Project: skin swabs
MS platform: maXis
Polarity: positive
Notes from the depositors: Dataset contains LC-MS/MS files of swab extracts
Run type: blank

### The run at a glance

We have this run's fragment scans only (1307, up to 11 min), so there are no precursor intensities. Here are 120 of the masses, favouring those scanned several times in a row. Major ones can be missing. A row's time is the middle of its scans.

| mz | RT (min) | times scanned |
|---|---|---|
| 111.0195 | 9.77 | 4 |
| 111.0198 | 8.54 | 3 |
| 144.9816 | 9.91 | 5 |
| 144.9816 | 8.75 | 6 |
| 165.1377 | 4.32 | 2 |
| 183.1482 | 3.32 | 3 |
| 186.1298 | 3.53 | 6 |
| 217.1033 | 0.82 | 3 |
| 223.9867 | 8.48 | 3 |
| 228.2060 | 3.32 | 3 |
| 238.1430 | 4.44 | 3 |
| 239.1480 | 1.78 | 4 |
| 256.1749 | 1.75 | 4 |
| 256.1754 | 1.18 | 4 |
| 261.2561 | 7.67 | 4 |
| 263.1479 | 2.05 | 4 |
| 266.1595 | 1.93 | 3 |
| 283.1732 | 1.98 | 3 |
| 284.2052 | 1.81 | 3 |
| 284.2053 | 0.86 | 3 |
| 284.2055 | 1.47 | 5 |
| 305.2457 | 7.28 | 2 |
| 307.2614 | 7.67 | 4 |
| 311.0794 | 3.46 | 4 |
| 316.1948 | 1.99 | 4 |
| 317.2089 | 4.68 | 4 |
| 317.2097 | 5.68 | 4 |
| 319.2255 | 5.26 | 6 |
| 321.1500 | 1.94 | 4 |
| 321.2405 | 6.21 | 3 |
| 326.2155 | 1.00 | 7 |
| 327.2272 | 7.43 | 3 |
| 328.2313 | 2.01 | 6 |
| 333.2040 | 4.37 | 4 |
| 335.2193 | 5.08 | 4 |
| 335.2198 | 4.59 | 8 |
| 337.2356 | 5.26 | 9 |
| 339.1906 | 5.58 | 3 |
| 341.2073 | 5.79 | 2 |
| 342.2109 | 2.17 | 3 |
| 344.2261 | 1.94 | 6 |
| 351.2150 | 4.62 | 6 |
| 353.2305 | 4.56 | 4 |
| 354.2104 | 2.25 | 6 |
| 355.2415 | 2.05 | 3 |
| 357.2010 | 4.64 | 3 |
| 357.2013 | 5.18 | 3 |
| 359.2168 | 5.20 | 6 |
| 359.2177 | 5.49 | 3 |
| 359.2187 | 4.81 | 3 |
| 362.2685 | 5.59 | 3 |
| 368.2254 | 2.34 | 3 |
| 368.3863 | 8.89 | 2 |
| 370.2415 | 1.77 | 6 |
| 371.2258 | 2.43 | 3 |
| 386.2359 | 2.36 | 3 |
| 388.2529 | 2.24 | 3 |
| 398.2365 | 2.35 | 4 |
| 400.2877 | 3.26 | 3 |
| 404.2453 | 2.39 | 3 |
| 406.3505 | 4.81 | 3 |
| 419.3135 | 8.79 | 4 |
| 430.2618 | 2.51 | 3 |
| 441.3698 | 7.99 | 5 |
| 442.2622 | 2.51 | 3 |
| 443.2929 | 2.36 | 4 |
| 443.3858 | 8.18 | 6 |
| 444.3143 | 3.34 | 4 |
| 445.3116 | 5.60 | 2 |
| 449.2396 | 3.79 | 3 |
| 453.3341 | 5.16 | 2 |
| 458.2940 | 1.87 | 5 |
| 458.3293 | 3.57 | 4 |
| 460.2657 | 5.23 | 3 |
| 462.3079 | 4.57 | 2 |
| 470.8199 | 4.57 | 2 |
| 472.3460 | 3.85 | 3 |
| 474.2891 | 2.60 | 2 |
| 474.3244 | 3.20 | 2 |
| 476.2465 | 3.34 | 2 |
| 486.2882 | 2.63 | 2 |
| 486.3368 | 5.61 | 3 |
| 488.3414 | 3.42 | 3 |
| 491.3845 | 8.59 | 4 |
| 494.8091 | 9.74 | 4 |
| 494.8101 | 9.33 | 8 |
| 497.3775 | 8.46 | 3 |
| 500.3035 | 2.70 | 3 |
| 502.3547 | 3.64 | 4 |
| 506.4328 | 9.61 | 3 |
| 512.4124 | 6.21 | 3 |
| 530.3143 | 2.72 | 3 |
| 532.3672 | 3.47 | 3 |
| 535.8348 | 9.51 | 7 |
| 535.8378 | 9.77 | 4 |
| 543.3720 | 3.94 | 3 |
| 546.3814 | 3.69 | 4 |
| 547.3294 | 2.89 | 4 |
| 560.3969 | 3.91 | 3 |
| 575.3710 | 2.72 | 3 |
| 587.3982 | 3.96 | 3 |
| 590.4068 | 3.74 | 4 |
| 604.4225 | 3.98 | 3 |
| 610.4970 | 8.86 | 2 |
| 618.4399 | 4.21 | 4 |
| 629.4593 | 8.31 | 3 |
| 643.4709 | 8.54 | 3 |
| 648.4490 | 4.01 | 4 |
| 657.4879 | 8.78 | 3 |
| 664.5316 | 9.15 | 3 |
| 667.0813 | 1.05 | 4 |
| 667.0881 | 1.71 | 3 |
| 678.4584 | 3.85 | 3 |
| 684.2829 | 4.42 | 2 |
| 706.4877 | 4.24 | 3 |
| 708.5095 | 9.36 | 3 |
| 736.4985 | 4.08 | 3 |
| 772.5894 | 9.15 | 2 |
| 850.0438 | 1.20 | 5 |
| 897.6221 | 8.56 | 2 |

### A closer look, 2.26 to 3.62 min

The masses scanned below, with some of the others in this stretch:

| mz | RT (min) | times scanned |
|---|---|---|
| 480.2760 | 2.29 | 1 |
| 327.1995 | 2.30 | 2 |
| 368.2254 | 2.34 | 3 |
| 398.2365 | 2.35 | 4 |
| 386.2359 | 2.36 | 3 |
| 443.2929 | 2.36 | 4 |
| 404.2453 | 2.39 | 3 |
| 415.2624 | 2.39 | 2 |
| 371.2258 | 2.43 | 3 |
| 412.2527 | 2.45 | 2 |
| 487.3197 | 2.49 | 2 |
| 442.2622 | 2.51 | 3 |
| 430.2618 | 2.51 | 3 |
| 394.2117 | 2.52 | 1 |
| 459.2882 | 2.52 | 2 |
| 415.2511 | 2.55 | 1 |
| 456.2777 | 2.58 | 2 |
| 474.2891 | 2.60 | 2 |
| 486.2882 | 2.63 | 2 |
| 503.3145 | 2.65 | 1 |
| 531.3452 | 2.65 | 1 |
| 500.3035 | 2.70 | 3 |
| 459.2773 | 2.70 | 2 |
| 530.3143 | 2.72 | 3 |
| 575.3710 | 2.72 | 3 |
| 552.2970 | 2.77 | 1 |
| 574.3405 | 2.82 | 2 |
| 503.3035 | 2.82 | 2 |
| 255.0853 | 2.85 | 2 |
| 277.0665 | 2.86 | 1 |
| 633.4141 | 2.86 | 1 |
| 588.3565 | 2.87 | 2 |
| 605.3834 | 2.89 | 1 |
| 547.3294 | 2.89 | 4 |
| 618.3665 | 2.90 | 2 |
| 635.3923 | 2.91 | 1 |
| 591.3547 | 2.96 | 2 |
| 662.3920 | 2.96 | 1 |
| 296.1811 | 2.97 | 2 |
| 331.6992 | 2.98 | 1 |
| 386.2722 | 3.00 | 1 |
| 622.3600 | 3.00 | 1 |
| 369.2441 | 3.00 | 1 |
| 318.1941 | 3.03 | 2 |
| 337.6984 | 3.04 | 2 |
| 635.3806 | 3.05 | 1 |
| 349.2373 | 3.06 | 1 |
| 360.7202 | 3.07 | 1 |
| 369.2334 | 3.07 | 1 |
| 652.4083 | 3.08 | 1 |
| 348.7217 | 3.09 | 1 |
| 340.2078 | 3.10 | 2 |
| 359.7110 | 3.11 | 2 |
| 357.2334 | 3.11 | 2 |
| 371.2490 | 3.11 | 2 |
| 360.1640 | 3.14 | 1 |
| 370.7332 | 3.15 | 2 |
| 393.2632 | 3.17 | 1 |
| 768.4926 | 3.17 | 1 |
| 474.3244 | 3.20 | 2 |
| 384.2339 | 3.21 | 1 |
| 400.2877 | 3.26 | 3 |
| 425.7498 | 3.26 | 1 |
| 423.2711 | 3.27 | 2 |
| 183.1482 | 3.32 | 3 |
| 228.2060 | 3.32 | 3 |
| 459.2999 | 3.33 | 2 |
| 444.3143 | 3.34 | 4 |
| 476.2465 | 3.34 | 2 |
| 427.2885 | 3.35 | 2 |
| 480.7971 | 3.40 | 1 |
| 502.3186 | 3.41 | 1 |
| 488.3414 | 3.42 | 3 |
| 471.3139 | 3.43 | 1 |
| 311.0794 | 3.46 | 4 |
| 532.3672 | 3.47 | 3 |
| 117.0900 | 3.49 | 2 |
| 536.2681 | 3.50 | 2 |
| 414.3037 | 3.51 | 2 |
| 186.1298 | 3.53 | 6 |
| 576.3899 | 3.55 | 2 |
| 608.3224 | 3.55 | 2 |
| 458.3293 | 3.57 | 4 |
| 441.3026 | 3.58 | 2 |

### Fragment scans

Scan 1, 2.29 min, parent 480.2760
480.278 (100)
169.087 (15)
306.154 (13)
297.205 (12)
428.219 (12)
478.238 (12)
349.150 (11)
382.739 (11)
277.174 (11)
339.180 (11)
Ion formula probably C20H43NNaO10+. This ion alone may not settle the call.

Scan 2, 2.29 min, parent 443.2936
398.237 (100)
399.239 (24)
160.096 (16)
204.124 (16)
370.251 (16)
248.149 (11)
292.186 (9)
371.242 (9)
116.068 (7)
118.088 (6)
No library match. No formula scored well. Losses from the precursor: C2H7N to 398.237.

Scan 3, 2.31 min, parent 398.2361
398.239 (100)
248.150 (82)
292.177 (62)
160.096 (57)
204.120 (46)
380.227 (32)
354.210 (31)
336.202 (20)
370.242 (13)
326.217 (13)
C17H36NO9+; most likely C17H35NO9 as [M+H]+. No structure assigned. This scan alone may not settle the call.
Chance of each structure for C17H35NO9 [M+H]+:
- O=CN(CCOCCOCCOCCO)CCOCCOCCOCCO (in silico), p=0.10
- something else, p=0.90

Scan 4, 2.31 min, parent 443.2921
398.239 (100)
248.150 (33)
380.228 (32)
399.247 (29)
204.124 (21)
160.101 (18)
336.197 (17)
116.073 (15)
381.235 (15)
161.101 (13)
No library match. No formula scored well.

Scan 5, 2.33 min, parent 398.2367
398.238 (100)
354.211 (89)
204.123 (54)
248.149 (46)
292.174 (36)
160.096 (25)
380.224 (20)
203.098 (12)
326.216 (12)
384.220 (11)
C17H36NO9+; most likely C17H35NO9 as [M+H]+. No structure assigned. This scan alone may not settle the call.
Chance of each structure for C17H35NO9 [M+H]+:
- O=CN(CCOCCOCCOCCO)CCOCCOCCOCCO (in silico), p=0.10
- something else, p=0.90

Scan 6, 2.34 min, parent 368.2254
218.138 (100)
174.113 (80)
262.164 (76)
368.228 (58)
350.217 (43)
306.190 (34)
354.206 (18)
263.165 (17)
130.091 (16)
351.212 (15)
Ion formula probably C16H34NO8+. This ion alone may not settle the call.

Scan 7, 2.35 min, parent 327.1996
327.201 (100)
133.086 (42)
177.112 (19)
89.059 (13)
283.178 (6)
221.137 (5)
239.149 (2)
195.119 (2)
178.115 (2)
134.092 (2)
Assigned ions: 177.112 C8H17O4+, 133.086 C6H13O3+, 89.059 C4H9O2+. The ion is C14H31O8+.

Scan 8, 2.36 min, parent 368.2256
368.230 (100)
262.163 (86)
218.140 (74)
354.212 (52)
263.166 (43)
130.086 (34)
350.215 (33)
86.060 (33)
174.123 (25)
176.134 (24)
Ion formula probably C16H34NO8+. This ion alone may not settle the call.

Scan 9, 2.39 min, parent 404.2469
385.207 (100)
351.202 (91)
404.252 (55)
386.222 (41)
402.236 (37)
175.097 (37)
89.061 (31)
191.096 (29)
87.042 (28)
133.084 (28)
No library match. No formula scored well. Low-mass fragments fit 89.061 C4H9O2+, 87.042 C4H7O2+. Commonly read as 89.061 (polyethylene glycol unit), though other structures fit.

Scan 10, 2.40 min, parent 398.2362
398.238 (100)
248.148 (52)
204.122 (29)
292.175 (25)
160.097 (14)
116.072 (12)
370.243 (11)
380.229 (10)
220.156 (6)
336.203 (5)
Assigned product ions: 292.175 C13H26NO6+, 248.148 C11H22NO5+, 204.122 C9H18NO4+, 160.097 C7H14NO3+. C17H36NO9+; most likely C17H35NO9 as [M+H]+. No structure assigned.
Chance of each structure for C17H35NO9 [M+H]+:
- O=CN(CCOCCOCCOCCO)CCOCCOCCOCCO (in silico), p=0.12
- something else, p=0.88

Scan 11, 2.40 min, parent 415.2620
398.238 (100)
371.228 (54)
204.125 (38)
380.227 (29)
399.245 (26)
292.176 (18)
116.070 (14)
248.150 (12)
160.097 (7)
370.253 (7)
Appears at about the same time as scan 3, and together they fit one molecule, C17H35NO9, as [M+H]+ there and [M+NH4]+ here. So this ion is probably C17H39N2O9+.

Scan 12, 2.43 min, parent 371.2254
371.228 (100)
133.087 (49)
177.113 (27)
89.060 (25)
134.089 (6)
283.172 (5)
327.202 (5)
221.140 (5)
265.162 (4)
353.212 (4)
Assigned product ions: 327.202 C14H31O8+, 283.172 C12H27O7+, 221.140 C10H21O5+, 177.113 C8H17O4+, 133.087 C6H13O3+, 89.060 C4H9O2+. The ion is C16H35O9+. Likely class: Organooxygen compounds.

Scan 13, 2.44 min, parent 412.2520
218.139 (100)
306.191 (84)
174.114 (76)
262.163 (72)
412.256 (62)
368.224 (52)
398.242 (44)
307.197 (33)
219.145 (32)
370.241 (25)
Ion formula probably C18H38NO9+. This ion alone may not settle the call.

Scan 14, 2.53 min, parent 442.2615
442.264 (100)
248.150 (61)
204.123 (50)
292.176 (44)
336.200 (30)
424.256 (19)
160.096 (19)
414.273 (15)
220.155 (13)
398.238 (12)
C19H40NO10+; most likely C19H39NO10 as [M+H]+. No structure assigned.
Chance of each structure for C19H39NO10 [M+H]+:
- O=CN(CCOCCOCCOCCO)CCOCCOCCOCCOCCO (in silico), p=0.19
- something else, p=0.81

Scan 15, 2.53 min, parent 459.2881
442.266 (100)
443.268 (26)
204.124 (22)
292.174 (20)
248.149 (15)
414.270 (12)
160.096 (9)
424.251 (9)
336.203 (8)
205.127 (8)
Comes out with scan 14, and the two masses fit one molecule, C19H39NO10, as [M+H]+ there and [M+NH4]+ here. The ion is then C19H43N2O10+.

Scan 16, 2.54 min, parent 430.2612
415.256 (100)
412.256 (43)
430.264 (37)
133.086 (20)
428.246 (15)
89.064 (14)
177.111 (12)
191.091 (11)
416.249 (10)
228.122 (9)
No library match. No formula scored well.

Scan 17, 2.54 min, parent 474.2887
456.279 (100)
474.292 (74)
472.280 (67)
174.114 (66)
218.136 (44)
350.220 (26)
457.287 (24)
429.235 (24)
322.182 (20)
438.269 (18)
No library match. No formula scored well. Losses from the precursor: H2O to 456.279, 2 H2O to 438.269.

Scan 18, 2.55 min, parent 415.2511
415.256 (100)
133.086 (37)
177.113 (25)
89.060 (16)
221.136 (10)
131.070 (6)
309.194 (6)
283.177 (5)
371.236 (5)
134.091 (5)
Fragment formulas: 177.113 C8H17O4+, 133.086 C6H13O3+, 89.060 C4H9O2+. Tentative: Nonaethylene glycol (C18H38O10, [M+H]+), OCCOCCOCCOCCOCCOCCOCCOCCOCCO, or a close isomer.

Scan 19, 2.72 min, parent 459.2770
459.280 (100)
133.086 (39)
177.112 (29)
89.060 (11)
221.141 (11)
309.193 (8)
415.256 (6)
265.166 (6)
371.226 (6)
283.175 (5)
Fragment formulas: 177.112 C8H17O4+, 133.086 C6H13O3+. [M+H]+, C20H42O11, OCCOCCOCCOCCOCCOCCOCCOCCOCCOCCO, decaethylene glycol [level 2]

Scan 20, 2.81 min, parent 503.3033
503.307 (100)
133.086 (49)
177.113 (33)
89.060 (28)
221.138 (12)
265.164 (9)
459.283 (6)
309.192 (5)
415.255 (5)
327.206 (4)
Peaks explained: 221.138 C10H21O5+, 177.113 C8H17O4+, 133.086 C6H13O3+, 89.060 C4H9O2+. Level 3: C22H46O12 | [M+H]+ | undecaethylene glycol or isomer | OCCOCCOCCOCCOCCOCCOCCOCCOCCOCCOCCO

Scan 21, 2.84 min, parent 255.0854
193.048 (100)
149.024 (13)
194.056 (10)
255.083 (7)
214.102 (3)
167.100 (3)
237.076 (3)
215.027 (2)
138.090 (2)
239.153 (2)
Peaks explained: 193.048 C10H9O4+, 149.024 C8H5O3+. C12H15O6+; most likely C12H14O6 as [M+H]+. No structure assigned. Likely class: Benzene and substituted derivatives.
Chance of each structure for C12H14O6 [M+H]+:
- Bis(2-Hydroxyethyl) terephthalate, O=C(OCCO)c1ccc(C(=O)OCCO)cc1, p=0.31
- bis(2-hydroxyethyl) benzene-1,2-dicarboxylate, O=C(OCCO)c1ccccc1C(=O)OCCO, p=0.16
- something else, p=0.53

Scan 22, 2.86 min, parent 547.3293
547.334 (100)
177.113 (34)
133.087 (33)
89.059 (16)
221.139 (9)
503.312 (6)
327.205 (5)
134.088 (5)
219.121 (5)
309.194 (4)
Fragment formulas: 177.113 C8H17O4+, 133.087 C6H13O3+, 89.059 C4H9O2+. The ion is C24H51O13+.

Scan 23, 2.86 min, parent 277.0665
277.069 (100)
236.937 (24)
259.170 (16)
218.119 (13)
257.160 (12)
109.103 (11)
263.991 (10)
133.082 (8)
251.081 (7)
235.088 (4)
Comes out with scan 21, and the two masses fit one molecule, C12H14O6, as [M+H]+ there and [M+Na]+ here. The ion is then C12H14NaO6+.

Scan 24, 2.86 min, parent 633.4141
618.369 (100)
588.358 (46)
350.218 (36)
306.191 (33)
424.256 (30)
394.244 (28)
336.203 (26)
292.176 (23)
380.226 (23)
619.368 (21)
Ion formula probably C28H61N2O13+. This ion alone may not settle the call.

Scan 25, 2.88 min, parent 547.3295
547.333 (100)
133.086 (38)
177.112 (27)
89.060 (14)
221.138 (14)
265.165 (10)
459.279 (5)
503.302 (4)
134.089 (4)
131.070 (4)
Assigned ions: 177.112 C8H17O4+, 133.086 C6H13O3+, 89.060 C4H9O2+. The ion is C24H51O13+.

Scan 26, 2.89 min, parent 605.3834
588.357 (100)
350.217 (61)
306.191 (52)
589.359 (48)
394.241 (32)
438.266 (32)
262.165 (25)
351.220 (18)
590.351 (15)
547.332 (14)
The ion is C26H57N2O13+. This ion alone may not settle the call.

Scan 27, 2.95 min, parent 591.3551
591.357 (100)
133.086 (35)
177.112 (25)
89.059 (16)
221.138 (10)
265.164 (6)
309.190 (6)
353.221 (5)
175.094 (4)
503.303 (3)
The ion is C26H55O14+. Likely class: Organooxygen compounds.

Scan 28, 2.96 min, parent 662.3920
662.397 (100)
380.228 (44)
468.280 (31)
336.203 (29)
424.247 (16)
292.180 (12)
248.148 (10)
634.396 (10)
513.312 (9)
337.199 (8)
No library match. Tentative formulas, best first: C36H56NO10+ 0.14. Losses from the precursor: CO to 634.396.

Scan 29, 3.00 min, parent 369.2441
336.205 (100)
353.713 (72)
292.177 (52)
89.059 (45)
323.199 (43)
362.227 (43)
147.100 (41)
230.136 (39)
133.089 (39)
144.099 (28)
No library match. No formula scored well. Low-mass fragments fit 89.059 C4H9O2+. Commonly read as 89.059 (polyethylene glycol unit), though other structures fit.

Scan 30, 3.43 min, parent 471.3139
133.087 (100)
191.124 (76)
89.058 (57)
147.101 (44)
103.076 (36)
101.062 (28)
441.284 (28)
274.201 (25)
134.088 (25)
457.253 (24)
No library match. No formula scored well. Low-mass fragments fit 89.058 C4H9O2+. Commonly read as 89.058 (polyethylene glycol unit), though other structures fit.

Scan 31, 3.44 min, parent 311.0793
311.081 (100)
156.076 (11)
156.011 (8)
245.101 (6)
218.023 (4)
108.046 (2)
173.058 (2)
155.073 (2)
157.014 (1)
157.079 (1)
Fragment formulas: 245.101 C12H13N4O2+, 218.023 C6H8N3O4S+, 156.076 C6H10N3O2+, 156.011 C6H6NO2S+. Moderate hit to Sulfadimethoxine, COc1cc(NS(=O)(=O)c2ccc(N)cc2)nc(OC)n1; C12H14N4O4S as [M+H]+. The formula is firmer than the structure. Ambiguous: Sulfadoxine (COc1ncnc(NS(=O)(=O)c2ccc(N)cc2)c1OC) fits too.

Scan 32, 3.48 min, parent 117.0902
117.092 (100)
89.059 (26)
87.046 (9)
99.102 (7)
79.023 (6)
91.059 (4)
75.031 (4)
C6H13O2+; most likely C6H12O2 as [M+H]+. No structure assigned.

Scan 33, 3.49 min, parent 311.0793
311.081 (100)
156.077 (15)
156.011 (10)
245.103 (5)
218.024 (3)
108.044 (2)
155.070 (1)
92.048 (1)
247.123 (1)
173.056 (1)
Assigned product ions: 156.077 C6H10N3O2+, 156.011 C6H6NO2S+. Level 2: Sulfadimethoxine | C12H14N4O4S | [M+H]+ | COc1cc(NS(=O)(=O)c2ccc(N)cc2)nc(OC)n1

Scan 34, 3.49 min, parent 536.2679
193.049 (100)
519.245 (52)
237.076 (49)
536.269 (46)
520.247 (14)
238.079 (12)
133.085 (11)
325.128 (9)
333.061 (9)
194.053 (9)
Fragments: 519.245 C24H39O12+, 237.076 C12H13O5+, 193.049 C10H9O4+, 133.085 C6H13O3+. C24H42NO12+; most likely C24H38O12 as [M+NH4]+. No structure assigned. Likely class: Benzene and substituted derivatives.
Chance of each structure for C24H38O12 [M+NH4]+:
- O=C(OCCOCCOCCOCCO)c1ccc(C(=O)OCCOCCOCCOCCO)cc1, p=0.49
- O=C(OCCOCCOCCOCCO)c1ccccc1C(=O)OCCOCCOCCOCCO, p=0.11
- something else, p=0.40

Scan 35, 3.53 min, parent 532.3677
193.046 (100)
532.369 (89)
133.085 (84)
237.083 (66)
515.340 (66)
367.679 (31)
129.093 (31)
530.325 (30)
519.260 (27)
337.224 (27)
Ion formula probably C24H54NO11+. This scan alone may not settle the call.

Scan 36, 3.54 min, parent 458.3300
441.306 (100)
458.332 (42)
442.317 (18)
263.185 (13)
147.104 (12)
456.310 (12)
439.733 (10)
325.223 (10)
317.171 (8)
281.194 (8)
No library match. No formula scored well. Losses from the precursor: NH3 to 441.306.

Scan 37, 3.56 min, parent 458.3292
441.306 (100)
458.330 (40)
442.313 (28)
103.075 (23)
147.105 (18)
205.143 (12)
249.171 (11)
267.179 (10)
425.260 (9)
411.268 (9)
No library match. No formula scored well. Losses from the precursor: NH3 to 441.306.

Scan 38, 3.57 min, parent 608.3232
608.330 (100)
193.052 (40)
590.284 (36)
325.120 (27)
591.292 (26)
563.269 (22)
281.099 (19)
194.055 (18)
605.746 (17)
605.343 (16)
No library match. No formula scored well. Losses from the precursor: NH3 to 591.292, C2H7N to 563.269.

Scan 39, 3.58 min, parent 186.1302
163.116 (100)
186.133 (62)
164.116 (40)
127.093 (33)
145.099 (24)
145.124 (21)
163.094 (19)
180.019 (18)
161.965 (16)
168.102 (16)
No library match. No formula scored well.

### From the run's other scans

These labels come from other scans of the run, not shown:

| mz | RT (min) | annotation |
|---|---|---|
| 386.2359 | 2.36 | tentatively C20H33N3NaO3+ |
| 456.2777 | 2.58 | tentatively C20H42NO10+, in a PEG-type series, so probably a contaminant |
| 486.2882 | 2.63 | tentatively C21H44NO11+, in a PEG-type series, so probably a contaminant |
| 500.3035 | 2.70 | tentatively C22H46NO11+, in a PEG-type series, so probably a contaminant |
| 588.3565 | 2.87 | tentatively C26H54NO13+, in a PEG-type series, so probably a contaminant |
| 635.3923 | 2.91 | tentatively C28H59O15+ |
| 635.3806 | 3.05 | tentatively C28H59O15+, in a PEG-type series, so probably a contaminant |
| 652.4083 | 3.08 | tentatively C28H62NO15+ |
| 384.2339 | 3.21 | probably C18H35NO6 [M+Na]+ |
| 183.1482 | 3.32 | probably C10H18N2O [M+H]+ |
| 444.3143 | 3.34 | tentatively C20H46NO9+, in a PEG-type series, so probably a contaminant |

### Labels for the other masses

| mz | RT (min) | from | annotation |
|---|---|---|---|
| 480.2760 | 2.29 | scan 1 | tentatively C20H43NNaO10+ |
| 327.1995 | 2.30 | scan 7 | C14H31O8+, in a PEG-type series, so probably a contaminant |
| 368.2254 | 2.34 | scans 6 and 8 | tentatively C16H34NO8+, in a PEG-type series, so probably a contaminant |
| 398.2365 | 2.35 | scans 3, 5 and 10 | probably C17H35NO9 [M+H]+, in a PEG-type series, so probably a contaminant |
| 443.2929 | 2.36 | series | probably an ethoxylated polymer, one of a series with steps of C2H4O |
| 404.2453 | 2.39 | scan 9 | no label |
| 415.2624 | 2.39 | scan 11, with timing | probably [M+NH4]+ of the molecule that gives 398.2365 (C17H35NO9), in a PEG-type series, so probably a contaminant |
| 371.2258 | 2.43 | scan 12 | C16H35O9+, in a PEG-type series, so probably a contaminant |
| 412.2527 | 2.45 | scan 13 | tentatively C18H38NO9+, in a PEG-type series, so probably a contaminant |
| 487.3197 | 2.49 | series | probably an ethoxylated polymer, one of a series with steps of C2H4O |
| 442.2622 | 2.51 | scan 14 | probably C19H39NO10 [M+H]+, in a PEG-type series, so probably a contaminant |
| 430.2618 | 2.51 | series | probably an ethoxylated polymer, one of a series with steps of C2H4O |
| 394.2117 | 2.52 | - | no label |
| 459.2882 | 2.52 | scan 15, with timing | probably [M+NH4]+ of the molecule that gives 442.2622 (C19H39NO10), in a PEG-type series, so probably a contaminant |
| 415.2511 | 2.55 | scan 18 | tentatively Nonaethylene glycol or an isomer, C18H38O10 [M+H]+, usually a lab contaminant |
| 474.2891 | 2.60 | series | probably an ethoxylated polymer, one of a series with steps of C2H4O |
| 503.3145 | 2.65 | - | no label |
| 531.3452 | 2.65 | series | probably an ethoxylated polymer, one of a series with steps of C2H4O |
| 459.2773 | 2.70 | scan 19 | putatively decaethylene glycol, C20H42O11 [M+H]+, usually a lab contaminant |
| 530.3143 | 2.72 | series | probably an ethoxylated polymer, one of a series with steps of C2H4O |
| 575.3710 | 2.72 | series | probably an ethoxylated polymer, one of a series with steps of C2H4O |
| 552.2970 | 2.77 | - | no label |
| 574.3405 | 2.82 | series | probably an ethoxylated polymer, one of a series with steps of C2H4O |
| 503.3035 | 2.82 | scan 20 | tentatively undecaethylene glycol or an isomer, C22H46O12 [M+H]+, usually a lab contaminant |
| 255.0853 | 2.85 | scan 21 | probably C12H14O6 [M+H]+ |
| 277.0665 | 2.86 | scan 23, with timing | probably [M+Na]+ of the molecule that gives 255.0853 (C12H14O6) |
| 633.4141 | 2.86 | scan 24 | tentatively C28H61N2O13+ |
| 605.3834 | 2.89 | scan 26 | probably C26H57N2O13+ |
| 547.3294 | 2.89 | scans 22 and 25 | C24H51O13+, in a PEG-type series, so probably a contaminant |
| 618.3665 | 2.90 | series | probably an ethoxylated polymer, one of a series with steps of C2H4O |
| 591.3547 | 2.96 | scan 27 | C26H55O14+, in a PEG-type series, so probably a contaminant |
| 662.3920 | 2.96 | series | probably an ethoxylated polymer, one of a series with steps of C2H4O |
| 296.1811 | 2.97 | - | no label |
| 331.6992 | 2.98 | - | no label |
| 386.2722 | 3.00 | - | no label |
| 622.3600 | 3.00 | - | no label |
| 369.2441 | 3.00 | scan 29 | no label |
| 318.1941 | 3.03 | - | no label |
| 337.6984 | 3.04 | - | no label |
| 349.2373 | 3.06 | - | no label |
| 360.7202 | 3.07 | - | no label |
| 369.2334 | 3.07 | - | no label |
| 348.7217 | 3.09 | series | probably an ethoxylated polymer, one of a series with steps of C2H4O |
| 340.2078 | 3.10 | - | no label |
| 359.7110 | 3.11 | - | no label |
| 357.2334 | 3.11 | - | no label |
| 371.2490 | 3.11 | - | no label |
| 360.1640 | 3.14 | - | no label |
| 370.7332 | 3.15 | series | probably an ethoxylated polymer, one of a series with steps of C2H4O |
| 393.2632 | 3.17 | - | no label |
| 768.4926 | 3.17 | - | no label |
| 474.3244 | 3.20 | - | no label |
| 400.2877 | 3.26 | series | probably an ethoxylated polymer, one of a series with steps of C2H4O |
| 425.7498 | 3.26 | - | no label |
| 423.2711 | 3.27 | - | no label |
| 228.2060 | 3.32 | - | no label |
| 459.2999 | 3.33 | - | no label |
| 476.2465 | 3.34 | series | probably an ethoxylated polymer, one of a series with steps of C2H4O |
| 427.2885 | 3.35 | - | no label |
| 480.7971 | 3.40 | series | probably an ethoxylated polymer, one of a series with steps of C2H4O |
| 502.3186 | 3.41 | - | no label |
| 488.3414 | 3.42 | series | probably an ethoxylated polymer, one of a series with steps of C2H4O |
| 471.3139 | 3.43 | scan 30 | no label |
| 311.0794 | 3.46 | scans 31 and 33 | putatively Sulfadimethoxine, C12H14N4O4S [M+H]+, often an added standard |
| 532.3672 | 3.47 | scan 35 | tentatively C24H54NO11+, in a PEG-type series, so probably a contaminant |
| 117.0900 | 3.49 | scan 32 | probably C6H12O2 [M+H]+ |
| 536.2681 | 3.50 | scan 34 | probably C24H38O12 [M+NH4]+ |
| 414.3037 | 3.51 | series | probably an ethoxylated polymer, one of a series with steps of C2H4O |
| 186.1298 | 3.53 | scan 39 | no label |
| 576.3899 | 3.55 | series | probably an ethoxylated polymer, one of a series with steps of C2H4O |
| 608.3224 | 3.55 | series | probably an ethoxylated polymer, one of a series with steps of C2H4O |
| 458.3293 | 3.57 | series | probably an ethoxylated polymer, one of a series with steps of C2H4O |
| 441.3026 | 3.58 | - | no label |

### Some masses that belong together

- At 2.35 min, 2 masses probably come from one molecule, C17H35NO9, in a PEG-type series, so probably a contaminant: 398.2365 [M+H]+ and 415.2624 [M+NH4]+.
- At 2.51 min, 2 masses probably come from one molecule, C19H39NO10, in a PEG-type series, so probably a contaminant: 442.2622 [M+H]+ and 459.2882 [M+NH4]+.
- At 2.85 min, 2 masses probably come from one molecule, C12H14O6: 255.0853 [M+H]+ and 277.0665 [M+Na]+.